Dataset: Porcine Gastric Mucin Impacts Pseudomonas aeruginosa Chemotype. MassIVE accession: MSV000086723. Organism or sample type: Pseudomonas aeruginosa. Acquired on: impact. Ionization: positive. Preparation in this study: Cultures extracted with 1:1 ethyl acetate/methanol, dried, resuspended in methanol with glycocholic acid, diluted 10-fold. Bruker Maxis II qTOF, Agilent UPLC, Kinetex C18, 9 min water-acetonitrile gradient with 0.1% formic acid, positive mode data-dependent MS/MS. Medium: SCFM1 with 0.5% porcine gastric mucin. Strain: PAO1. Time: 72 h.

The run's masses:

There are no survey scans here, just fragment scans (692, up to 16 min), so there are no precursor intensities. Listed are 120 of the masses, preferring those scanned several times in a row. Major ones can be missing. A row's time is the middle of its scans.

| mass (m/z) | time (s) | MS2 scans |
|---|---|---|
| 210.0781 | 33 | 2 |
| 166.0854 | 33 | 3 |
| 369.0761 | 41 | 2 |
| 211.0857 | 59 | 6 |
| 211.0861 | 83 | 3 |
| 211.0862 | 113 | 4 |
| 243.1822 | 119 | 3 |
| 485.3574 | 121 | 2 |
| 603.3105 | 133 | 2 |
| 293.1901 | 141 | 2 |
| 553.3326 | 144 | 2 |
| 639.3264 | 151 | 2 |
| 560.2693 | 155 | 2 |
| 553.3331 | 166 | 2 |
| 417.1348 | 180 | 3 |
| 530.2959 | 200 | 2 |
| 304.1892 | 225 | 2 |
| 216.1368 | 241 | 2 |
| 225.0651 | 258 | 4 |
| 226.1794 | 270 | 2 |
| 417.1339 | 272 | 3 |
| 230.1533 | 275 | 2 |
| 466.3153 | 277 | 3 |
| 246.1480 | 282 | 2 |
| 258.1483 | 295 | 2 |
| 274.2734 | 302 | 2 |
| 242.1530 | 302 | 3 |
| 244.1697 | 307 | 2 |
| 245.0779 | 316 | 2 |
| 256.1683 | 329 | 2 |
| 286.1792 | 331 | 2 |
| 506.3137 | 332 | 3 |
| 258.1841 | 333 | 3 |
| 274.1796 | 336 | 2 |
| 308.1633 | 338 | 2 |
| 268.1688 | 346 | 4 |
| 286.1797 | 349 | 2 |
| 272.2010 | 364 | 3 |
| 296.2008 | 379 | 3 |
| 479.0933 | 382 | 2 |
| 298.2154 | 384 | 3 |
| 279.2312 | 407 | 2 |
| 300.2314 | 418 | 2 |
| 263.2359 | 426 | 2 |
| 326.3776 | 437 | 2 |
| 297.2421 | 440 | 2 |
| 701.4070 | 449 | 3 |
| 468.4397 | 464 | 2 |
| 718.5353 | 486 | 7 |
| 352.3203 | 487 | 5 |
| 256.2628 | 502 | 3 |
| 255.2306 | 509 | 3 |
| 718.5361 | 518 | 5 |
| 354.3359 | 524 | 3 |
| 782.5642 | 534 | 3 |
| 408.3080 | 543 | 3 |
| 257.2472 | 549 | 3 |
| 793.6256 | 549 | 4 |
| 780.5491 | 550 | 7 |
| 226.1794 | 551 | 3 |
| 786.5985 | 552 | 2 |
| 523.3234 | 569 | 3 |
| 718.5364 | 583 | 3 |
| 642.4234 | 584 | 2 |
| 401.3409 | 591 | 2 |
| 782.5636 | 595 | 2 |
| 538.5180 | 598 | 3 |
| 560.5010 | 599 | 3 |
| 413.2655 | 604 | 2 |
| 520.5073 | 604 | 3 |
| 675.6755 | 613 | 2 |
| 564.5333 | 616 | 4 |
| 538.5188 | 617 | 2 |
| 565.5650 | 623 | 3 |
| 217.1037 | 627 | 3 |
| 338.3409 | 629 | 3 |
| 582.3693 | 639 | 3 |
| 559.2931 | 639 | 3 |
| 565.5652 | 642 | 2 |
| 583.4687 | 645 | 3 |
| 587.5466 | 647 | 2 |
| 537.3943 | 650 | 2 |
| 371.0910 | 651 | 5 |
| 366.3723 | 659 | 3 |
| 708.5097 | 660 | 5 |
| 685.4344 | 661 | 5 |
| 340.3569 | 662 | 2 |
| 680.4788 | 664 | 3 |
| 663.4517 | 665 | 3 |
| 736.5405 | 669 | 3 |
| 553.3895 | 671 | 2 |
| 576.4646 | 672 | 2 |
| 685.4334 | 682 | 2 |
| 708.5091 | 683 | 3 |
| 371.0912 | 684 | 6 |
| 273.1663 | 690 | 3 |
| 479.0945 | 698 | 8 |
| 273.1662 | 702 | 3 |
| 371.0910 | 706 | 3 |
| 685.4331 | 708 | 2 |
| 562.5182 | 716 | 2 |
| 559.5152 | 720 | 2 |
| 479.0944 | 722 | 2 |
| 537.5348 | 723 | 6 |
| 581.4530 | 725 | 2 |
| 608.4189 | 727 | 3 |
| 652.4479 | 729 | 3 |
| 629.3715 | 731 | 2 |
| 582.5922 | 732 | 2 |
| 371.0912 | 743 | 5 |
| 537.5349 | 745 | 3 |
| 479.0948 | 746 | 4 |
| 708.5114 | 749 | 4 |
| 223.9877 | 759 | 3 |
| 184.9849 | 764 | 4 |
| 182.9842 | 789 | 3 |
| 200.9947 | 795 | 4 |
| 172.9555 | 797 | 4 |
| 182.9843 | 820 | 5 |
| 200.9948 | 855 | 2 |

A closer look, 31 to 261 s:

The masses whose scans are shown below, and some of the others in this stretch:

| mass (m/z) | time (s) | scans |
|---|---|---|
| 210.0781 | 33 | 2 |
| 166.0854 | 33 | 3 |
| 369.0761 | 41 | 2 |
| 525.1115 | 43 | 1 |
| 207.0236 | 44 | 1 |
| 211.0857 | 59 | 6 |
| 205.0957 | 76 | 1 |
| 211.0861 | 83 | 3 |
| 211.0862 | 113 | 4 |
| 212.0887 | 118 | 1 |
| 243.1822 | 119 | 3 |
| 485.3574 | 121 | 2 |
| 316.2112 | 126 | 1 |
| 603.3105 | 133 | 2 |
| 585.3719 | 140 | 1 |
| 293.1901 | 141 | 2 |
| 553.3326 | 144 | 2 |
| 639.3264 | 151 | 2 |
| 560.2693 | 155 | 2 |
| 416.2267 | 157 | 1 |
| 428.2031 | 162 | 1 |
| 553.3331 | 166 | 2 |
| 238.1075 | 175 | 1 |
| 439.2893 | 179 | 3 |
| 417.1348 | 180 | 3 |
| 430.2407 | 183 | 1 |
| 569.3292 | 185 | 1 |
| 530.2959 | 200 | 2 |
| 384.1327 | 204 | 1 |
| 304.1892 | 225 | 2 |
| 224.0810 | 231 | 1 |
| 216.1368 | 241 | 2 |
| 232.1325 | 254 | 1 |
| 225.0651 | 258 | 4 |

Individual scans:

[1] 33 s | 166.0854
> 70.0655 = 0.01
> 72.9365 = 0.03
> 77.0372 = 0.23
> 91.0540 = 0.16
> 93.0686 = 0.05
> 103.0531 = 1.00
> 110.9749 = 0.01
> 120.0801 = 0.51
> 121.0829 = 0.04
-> [M+H]+ of Phenylalanine (C9H11NO2); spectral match. NC(Cc1ccccc1)C(=O)O. Class: Organic acids and derivatives / Carboxylic acids and derivatives.
Assigned peaks:
- 91.0540 = C7H7+ benzyl/tropylium
- 103.0531 = C8H7+ (loss of CH5NO2)
- 120.0801 = C8H10N+ phenylalanine immonium

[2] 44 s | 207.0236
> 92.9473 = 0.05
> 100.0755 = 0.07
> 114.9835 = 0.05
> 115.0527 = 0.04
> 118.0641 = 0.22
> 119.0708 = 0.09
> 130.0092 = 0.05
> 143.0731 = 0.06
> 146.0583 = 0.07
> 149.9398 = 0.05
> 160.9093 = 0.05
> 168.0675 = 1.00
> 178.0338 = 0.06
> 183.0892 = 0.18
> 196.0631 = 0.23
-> No formula scored well. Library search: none.

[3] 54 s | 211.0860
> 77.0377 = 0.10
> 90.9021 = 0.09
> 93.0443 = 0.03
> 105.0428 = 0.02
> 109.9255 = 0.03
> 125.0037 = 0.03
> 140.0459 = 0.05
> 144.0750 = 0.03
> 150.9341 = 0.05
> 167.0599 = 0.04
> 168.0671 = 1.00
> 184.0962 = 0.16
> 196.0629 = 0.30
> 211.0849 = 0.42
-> Ion C13H11N2O+, likely [M+H]+ of C13H10N2O; structure open.
Assigned peaks:
- 77.0377 = C6H5+
- 168.0671 = C11H8N2+•
- 196.0629 = C12H8N2O+•
- 211.0849 = precursor

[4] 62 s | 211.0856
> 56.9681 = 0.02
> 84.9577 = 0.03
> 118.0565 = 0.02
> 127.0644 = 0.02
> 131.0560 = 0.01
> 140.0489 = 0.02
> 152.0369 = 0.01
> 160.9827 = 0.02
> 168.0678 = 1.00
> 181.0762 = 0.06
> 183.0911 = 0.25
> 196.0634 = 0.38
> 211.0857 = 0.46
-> [M+H]+ of Pyocyanin (C13H10N2O); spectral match. Cn1c2cccc(=O)c-2nc2ccccc21. Belongs to Organoheterocyclic compounds > Diazanaphthalenes.
Assigned peaks:
- 140.0489 = C10H6N+ (loss of C3H5NO)
- 168.0678 = C11H8N2+•
- 181.0762 = C12H9N2+ (loss of CH2O)
- 183.0911 = C12H11N2+ (loss of CO)
- 196.0634 = C12H8N2O+•
- 211.0857 = precursor

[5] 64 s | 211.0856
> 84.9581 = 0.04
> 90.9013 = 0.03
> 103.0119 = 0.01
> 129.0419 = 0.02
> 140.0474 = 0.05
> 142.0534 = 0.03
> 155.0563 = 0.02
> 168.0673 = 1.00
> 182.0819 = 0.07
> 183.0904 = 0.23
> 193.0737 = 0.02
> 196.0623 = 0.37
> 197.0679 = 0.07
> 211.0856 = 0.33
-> Putatively Pyocyanin (C13H10N2O, [M+H]+): Cn1c2cccc(=O)c-2nc2ccccc21. Class: Diazanaphthalenes.
Assigned peaks:
- 168.0673 = C11H8N2+•
- 183.0904 = C12H11N2+ (loss of CO)
- 196.0623 = C12H8N2O+•
- 211.0856 = precursor

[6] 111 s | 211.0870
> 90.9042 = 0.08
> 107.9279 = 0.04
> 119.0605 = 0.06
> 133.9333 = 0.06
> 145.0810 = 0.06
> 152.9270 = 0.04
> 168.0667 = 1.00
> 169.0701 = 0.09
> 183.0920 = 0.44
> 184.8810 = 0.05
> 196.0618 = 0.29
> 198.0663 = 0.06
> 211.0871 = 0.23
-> Ion C13H11N2O+, likely [M+H]+ of C13H10N2O; structure open. A better scan would help confirm this.
Assigned peaks:
- 119.0605 = C7H7N2+ (loss of C6H4O)
- 168.0667 = C11H8N2+•
- 183.0920 = C12H11N2+ (loss of CO)
- 196.0618 = C12H8N2O+•
- 211.0871 = precursor
Possible structures for C13H10N2O [M+H]+ (probability):
- Pyocyanin, C[n+]1c2ccccc2nc2c([O-])cccc21 (0.21)
- 1-Methoxyphenazine, COc1cccc2nc3ccccc3nc12 (0.03)
- something else (0.76)

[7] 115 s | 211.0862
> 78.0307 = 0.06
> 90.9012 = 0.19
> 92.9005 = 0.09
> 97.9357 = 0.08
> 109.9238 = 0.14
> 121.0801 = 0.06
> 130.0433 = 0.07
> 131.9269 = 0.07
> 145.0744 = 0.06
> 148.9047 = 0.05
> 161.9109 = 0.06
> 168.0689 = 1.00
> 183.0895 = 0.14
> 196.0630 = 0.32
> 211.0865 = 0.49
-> Composition C13H11N2O+; not identified further. A better scan would help confirm this.

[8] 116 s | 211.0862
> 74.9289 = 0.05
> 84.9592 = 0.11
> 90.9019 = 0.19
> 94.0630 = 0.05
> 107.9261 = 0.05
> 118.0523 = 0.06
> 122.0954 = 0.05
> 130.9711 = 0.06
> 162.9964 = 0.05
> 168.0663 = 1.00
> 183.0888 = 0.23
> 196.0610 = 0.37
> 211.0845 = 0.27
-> Ion C13H11N2O+, likely [M+H]+ of C13H10N2O; structure open. Some main peaks are unassigned, so the spectrum may be mixed.

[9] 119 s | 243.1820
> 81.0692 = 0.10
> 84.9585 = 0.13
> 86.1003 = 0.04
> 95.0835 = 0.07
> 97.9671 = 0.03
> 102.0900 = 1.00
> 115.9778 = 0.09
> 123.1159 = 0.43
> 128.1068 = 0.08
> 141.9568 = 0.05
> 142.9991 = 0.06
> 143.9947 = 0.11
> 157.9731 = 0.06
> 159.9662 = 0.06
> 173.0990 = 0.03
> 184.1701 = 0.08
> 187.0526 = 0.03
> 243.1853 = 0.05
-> Fragments with one fitting formula: 128.1068 C7H14NO+, 123.1159 C9H15+, 81.0692 C6H9+. No formula scored well. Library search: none.

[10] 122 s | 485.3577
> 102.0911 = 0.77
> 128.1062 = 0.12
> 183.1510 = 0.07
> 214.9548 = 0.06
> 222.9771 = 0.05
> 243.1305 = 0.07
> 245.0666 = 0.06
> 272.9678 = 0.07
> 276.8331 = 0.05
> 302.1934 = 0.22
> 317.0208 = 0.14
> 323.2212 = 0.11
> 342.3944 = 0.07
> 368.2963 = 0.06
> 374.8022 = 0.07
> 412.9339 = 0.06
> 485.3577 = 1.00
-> Tentative composition C26H49N2O6+.
Assigned peaks:
- 102.0911 = C5H12NO+
- 128.1062 = C7H14NO+
- 323.2212 = C19H31O4+
- 485.3577 = precursor
Possible structures for C26H48N2O6 [M+H]+ (probability):
- CC1(C)CC(OC(=O)CCC(=O)OC2CC(C)(C)N(CCO)C(C)(C)C2)CC(C)(C)N1CCO (0.13)
- CC(O)N1C(C)(C)CC(OC(=O)CCC(=O)OC2CC(C)(C)N(C(C)O)C(C)(C)C2)CC1(C)C (0.11)
- CCON1C(C)(C)CC(OC(=O)CCC(=O)OC2CC(C)(C)N(OCC)C(C)(C)C2)CC1(C)C (0.08)
- something else (0.68)

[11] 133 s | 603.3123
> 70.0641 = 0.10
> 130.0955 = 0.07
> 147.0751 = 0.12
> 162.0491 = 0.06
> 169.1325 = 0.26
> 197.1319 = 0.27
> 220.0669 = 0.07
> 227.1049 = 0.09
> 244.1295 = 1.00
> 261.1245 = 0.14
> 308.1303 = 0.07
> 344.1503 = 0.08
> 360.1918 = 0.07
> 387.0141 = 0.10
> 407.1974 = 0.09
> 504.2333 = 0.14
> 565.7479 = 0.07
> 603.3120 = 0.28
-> [M+H]+ of C29H42N6O8; a weak lead is CC(C)C(N)C(=O)N1CCCC1C(=O)NC(Cc1ccc(O)cc1)C(=O)N1CCCC1C(=O)NC(CCC(N)=O)C(=O)O or something close to it. Likely class: Polypeptides. A better scan would help confirm this.
Assigned peaks:
- 70.0641 = C4H8N+
- 147.0751 = C5H11N2O3+
- 169.1325 = C9H17N2O+
- 197.1319 = C15H17+
- 220.0669 = C5H10N5O5+
- 244.1295 = C10H18N3O4+
- 261.1245 = C17H15N3+•
- 360.1918 = C19H26N3O4+
- 504.2333 = C25H34N3O8+ (loss of C4H9N3)
- 603.3120 = precursor

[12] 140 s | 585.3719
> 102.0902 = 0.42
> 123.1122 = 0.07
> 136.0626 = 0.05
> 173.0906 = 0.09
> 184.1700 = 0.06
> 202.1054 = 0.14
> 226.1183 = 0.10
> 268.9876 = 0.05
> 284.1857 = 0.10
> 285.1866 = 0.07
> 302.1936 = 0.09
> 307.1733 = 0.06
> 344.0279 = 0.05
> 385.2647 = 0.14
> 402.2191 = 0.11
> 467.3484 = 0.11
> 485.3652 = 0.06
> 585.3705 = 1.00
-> Tentative composition C30H53N2O9+. A better scan would help confirm this.
Assigned peaks:
- 102.0902 = C5H12NO+
- 136.0626 = C7H8N2O+•
- 173.0906 = C7H13N2O3+
- 184.1700 = C11H22NO+
- 226.1183 = C12H18O4+•
- 284.1857 = C15H26NO4+
- 302.1936 = C15H28NO5+
- 307.1733 = C14H27O7+
- 467.3484 = C26H47N2O5+
- 585.3705 = precursor

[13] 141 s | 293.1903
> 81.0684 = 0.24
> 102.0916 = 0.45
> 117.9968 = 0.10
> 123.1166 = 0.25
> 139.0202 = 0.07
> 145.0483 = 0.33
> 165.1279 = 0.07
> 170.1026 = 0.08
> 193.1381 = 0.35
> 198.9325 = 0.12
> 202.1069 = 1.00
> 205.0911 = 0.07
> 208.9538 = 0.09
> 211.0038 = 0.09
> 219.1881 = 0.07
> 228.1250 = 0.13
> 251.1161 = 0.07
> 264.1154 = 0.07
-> Fragments with one fitting formula: 123.1166 C9H15+, 102.0916 C5H12NO+. No formula scored well. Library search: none.

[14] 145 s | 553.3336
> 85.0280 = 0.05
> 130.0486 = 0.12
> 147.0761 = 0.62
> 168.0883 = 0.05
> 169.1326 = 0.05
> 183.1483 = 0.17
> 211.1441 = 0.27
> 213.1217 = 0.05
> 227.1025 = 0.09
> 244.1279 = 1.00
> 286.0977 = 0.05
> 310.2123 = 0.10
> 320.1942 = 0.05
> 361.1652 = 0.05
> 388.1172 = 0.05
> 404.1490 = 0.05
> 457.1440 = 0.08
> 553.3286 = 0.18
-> [M+H]+ of C26H44N6O7; a weak lead is CC(C)CC(N)C(=O)N1CCCC1C(=O)NC(C(=O)N1CCCC1C(=O)NC(CCC(N)=O)C(=O)O)C(C)C or something close to it.
Assigned peaks:
- 85.0280 = C4H5O2+
- 147.0761 = C5H11N2O3+
- 168.0883 = C6H10N5O+
- 169.1326 = C9H17N2O+
- 183.1483 = C10H19N2O+
- 211.1441 = C11H19N2O2+
- 244.1279 = C10H18N3O4+
- 286.0977 = C18H12N3O+
- 310.2123 = C16H28N3O3+
- 361.1652 = C20H25O6+
- 553.3286 = precursor

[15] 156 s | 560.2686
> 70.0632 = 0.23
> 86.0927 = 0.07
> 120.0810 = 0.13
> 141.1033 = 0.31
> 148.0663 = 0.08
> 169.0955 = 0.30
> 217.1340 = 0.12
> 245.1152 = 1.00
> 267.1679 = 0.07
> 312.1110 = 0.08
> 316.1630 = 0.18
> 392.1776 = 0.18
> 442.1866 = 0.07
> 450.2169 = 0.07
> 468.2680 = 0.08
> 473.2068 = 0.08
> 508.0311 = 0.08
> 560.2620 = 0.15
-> Likely CC(N)C(=O)N1CCCC1C(=O)NC(Cc1ccccc1)C(=O)N1CCCC1C(=O)NC(CCC(=O)O)C(=O)O or a close isomer (C27H37N5O8, [M+H]+).
Assigned peaks:
- 120.0810 = C8H10N+
- 169.0955 = C6H11N5O+•
- 217.1340 = C13H17N2O+
- 316.1630 = C17H22N3O3+
- 392.1776 = C14H26N5O8+

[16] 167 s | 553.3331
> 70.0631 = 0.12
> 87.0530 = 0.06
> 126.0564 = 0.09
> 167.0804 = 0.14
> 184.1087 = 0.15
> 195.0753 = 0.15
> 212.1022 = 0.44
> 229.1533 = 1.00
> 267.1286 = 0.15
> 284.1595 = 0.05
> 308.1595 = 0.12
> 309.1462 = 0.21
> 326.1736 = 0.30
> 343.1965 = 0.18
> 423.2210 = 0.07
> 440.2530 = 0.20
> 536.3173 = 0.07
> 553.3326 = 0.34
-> Ion C26H45N6O7+, likely [M+H]+ of C26H44N6O7; structure open.
Assigned peaks:
- 167.0804 = C8H11N2O2+
- 195.0753 = C9H11N2O3+
- 212.1022 = C9H14N3O3+
- 229.1533 = C11H21N2O3+
- 267.1286 = C8H19N4O6+
- 284.1595 = C13H22N3O4+
- 308.1595 = C15H22N3O4+
- 343.1965 = C15H27N4O5+
- 423.2210 = C20H31N4O6+
- 440.2530 = C25H34N3O4+
- 553.3326 = precursor

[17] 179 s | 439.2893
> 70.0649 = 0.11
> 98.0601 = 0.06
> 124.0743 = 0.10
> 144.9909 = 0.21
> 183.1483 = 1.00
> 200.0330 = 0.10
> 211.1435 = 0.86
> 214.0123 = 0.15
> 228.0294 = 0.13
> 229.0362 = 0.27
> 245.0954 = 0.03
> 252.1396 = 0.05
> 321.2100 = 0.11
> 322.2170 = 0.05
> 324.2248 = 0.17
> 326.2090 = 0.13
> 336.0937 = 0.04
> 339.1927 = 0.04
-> Ion C22H39N4O5+, likely [M+H]+ of C22H38N4O5; structure open. A better scan would help confirm this.
Assigned peaks:
- 70.0649 = C4H8N+
- 98.0601 = C5H8NO+
- 183.1483 = C10H19N2O+
- 200.0330 = C11H6NO3+
- 211.1435 = C11H19N2O2+

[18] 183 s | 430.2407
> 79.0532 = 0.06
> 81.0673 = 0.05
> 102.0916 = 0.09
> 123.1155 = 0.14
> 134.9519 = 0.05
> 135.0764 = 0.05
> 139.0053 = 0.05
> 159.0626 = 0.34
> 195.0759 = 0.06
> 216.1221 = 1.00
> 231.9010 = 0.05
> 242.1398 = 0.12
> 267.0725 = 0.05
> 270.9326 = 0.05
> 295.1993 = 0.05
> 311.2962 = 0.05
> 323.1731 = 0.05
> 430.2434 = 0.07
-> Tentatively COC(=O)CCC(=O)OCCN1C(C)(C)CC(OC(=O)CCC(=O)OC)CC1(C)C (C21H35NO8, [M+H]+). A better scan would help confirm this.
Assigned peaks:
- 79.0532 = C6H7+
- 102.0916 = C5H12NO+
- 123.1155 = C9H15+
- 216.1221 = C10H18NO4+
- 430.2434 = precursor
Possible structures for C21H35NO8 [M+H]+ (probability):
- COC(=O)CCC(=O)OCCN1C(C)(C)CC(OC(=O)CCC(=O)OC)CC1(C)C (0.65)
- something else (0.35)

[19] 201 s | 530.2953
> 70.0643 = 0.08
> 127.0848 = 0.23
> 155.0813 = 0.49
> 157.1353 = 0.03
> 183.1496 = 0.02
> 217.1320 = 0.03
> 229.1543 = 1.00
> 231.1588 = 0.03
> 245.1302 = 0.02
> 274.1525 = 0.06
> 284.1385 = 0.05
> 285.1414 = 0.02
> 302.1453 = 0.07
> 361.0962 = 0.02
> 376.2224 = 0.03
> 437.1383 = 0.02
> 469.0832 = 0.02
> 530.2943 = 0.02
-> Ion C27H40N5O6+, likely [M+H]+ of C27H39N5O6; structure open. Likely class: Polypeptides.
Assigned peaks:
- 70.0643 = C4H8N+
- 155.0813 = C7H11N2O2+
- 229.1543 = C11H21N2O3+
- 284.1385 = C16H18N3O2+
- 302.1453 = C11H20N5O5+
- 530.2943 = precursor
Possible structures for C27H39N5O6 [M+H]+ (probability):
- CCC(C)C(NC(=O)C1CCCN1C(=O)C(Cc1ccccc1)NC(=O)C1CCCN1C(=O)CN)C(=O)O (0.49)
- CC(C)CC(NC(=O)C1CCCN1C(=O)C(Cc1ccccc1)NC(=O)C1CCCN1C(=O)CN)C(=O)O (0.21)
- something else (0.30)

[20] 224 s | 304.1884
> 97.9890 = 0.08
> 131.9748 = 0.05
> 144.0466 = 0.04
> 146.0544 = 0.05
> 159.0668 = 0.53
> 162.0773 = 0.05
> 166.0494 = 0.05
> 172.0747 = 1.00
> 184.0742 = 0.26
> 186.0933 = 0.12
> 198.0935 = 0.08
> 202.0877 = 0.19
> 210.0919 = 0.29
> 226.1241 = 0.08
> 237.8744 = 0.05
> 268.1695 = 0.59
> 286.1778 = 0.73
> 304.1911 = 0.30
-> Neutral losses: H2O to 286.1778. Candidate ion formulas, none certain: C18H26NO3+ 0.85. Top candidate: [M+H]+ of C18H25NO3. Assuming C18H26NO3+: fragment formulas: 286.1778 C18H24NO2+, 268.1695 C18H22NO+, 172.0747 C11H10NO+, 166.0494 C8H8NO3+. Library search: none.

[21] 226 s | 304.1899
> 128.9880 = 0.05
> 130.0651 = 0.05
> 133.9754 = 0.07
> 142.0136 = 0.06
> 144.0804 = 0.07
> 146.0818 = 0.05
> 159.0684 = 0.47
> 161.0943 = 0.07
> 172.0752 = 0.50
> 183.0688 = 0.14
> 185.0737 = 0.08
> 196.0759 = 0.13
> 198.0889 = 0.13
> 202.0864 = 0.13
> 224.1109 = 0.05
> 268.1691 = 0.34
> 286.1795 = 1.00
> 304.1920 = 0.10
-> Neutral losses: H2O to 286.1795, 2 H2O to 268.1691. Fragments with one fitting formula: 144.0804 C10H10N+, 130.0651 C9H8N+. No formula scored well. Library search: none.

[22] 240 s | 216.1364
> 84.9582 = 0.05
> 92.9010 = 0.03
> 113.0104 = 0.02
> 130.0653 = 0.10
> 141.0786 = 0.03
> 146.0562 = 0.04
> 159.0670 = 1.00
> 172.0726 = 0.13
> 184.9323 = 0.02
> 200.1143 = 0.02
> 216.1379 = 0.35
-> Ion C14H18NO+, likely [M+H]+ of C14H17NO; structure open. A better scan would help confirm this.
Assigned peaks:
- 130.0653 = C9H8N+ (loss of C5H10O)
- 159.0670 = C10H9NO+•
- 216.1379 = precursor
Possible structures for C14H17NO [M+H]+ (probability):
- Pseudane V, CCCCCc1cc(=O)c2ccccc2[nH]1 (0.46)
- something else (0.54)

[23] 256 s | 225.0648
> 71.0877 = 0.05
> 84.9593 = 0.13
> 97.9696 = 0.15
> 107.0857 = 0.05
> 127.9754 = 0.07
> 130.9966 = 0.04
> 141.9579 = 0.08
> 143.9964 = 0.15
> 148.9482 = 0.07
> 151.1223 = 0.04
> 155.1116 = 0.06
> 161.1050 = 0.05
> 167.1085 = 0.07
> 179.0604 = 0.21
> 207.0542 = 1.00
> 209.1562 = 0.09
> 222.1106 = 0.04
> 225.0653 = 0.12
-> Ion C13H9N2O2+, likely [M+H]+ of C13H8N2O2; structure open.
Assigned peaks:
- 179.0604 = C12H7N2+ (loss of CH2O2)
- 207.0542 = C13H7N2O+ (loss of H2O)
- 225.0653 = precursor
Possible structures for C13H8N2O2 [M+H]+ (probability):
- phenazine-1-carboxylic acid, O=C(O)c1cccc2nc3ccccc3nc12 (0.34)
- something else (0.66)

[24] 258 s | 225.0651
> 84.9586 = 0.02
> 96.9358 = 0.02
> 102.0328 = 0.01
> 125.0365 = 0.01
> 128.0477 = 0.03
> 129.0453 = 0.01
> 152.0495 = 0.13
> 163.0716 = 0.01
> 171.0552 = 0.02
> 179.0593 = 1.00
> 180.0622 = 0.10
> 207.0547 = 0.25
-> [M+H]+ of phenazine-1-carboxylic acid (C13H8N2O2); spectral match. OC(=O)c1cccc2nc3ccccc3nc12. Class: Organoheterocyclic compounds / Diazanaphthalenes.
Assigned peaks:
- 102.0328 = C7H4N+
- 129.0453 = C8H5N2+ (loss of C5H4O2)
- 152.0495 = C11H6N+ (loss of C2H3NO2)
- 171.0552 = C10H7N2O+ (loss of C3H2O)
- 179.0593 = C12H7N2+ (loss of CH2O2)
- 207.0547 = C13H7N2O+ (loss of H2O)

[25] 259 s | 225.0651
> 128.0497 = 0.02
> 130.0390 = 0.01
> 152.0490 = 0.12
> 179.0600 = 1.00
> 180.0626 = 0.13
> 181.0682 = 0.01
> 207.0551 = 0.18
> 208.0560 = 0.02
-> Neutral formula C13H8N2O2 ([M+H]+); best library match phenazine-1-carboxylic acid, SMILES O=C(O)c1cccc2nc3ccccc3nc12. Compound class: Organoheterocyclic compounds / Diazanaphthalenes.
Assigned peaks:
- 128.0497 = C9H6N+ (loss of C4H3NO2)
- 152.0490 = C11H6N+ (loss of C2H3NO2)
- 179.0600 = C12H7N2+ (loss of CH2O2)
- 207.0551 = C13H7N2O+ (loss of H2O)

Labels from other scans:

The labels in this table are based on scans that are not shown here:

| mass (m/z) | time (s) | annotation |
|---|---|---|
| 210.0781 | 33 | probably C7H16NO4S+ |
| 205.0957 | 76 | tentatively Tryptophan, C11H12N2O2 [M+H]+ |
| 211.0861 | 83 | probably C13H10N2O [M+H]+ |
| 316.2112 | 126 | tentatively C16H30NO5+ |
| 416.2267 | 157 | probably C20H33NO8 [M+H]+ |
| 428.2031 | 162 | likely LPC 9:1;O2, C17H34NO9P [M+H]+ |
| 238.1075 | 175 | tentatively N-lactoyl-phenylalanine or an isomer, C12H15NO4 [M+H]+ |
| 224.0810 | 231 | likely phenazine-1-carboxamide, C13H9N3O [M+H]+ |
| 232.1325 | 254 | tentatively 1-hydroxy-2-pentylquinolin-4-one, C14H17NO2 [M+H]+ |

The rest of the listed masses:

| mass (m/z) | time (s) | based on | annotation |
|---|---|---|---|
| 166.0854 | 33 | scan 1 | putatively Phenylalanine, C9H11NO2 [M+H]+ |
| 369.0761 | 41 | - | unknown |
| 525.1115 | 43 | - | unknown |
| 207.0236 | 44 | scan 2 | unknown |
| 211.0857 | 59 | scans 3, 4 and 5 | putatively Pyocyanin, C13H10N2O [M+H]+ |
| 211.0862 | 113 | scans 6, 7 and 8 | probably C13H10N2O [M+H]+ |
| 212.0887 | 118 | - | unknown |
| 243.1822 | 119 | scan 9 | unknown |
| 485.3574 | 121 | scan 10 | tentatively C26H49N2O6+ |
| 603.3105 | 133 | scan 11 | tentatively CC(C)C(N)C(=O)N1CCCC1C(=O)NC(Cc1ccc(O)cc1)C(=O)N1CCCC1C(=O)NC(CCC(N)=O)C(=O)O or an isomer, C29H42N6O8 [M+H]+ |
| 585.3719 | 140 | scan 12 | tentatively C30H53N2O9+ |
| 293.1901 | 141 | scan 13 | unknown |
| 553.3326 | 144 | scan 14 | tentatively CC(C)CC(N)C(=O)N1CCCC1C(=O)NC(C(=O)N1CCCC1C(=O)NC(CCC(N)=O)C(=O)O)C(C)C or an isomer, C26H44N6O7 [M+H]+ |
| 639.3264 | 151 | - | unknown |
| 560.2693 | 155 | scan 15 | likely CC(N)C(=O)N1CCCC1C(=O)NC(Cc1ccccc1)C(=O)N1CCCC1C(=O)NC(CCC(=O)O)C(=O)O or an isomer, C27H37N5O8 [M+H]+ |
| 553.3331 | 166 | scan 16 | probably C26H44N6O7 [M+H]+ |
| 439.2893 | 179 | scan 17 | probably C22H38N4O5 [M+H]+ |
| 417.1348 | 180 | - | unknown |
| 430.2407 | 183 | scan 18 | tentatively COC(=O)CCC(=O)OCCN1C(C)(C)CC(OC(=O)CCC(=O)OC)CC1(C)C, C21H35NO8 [M+H]+, usually a lab contaminant |
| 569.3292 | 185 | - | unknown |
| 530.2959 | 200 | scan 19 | probably C27H39N5O6 [M+H]+ |
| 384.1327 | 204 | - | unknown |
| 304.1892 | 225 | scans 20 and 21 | unknown |
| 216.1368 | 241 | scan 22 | probably C14H17NO [M+H]+ |
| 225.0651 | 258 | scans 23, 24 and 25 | putatively phenazine-1-carboxylic acid, C13H8N2O2 [M+H]+ |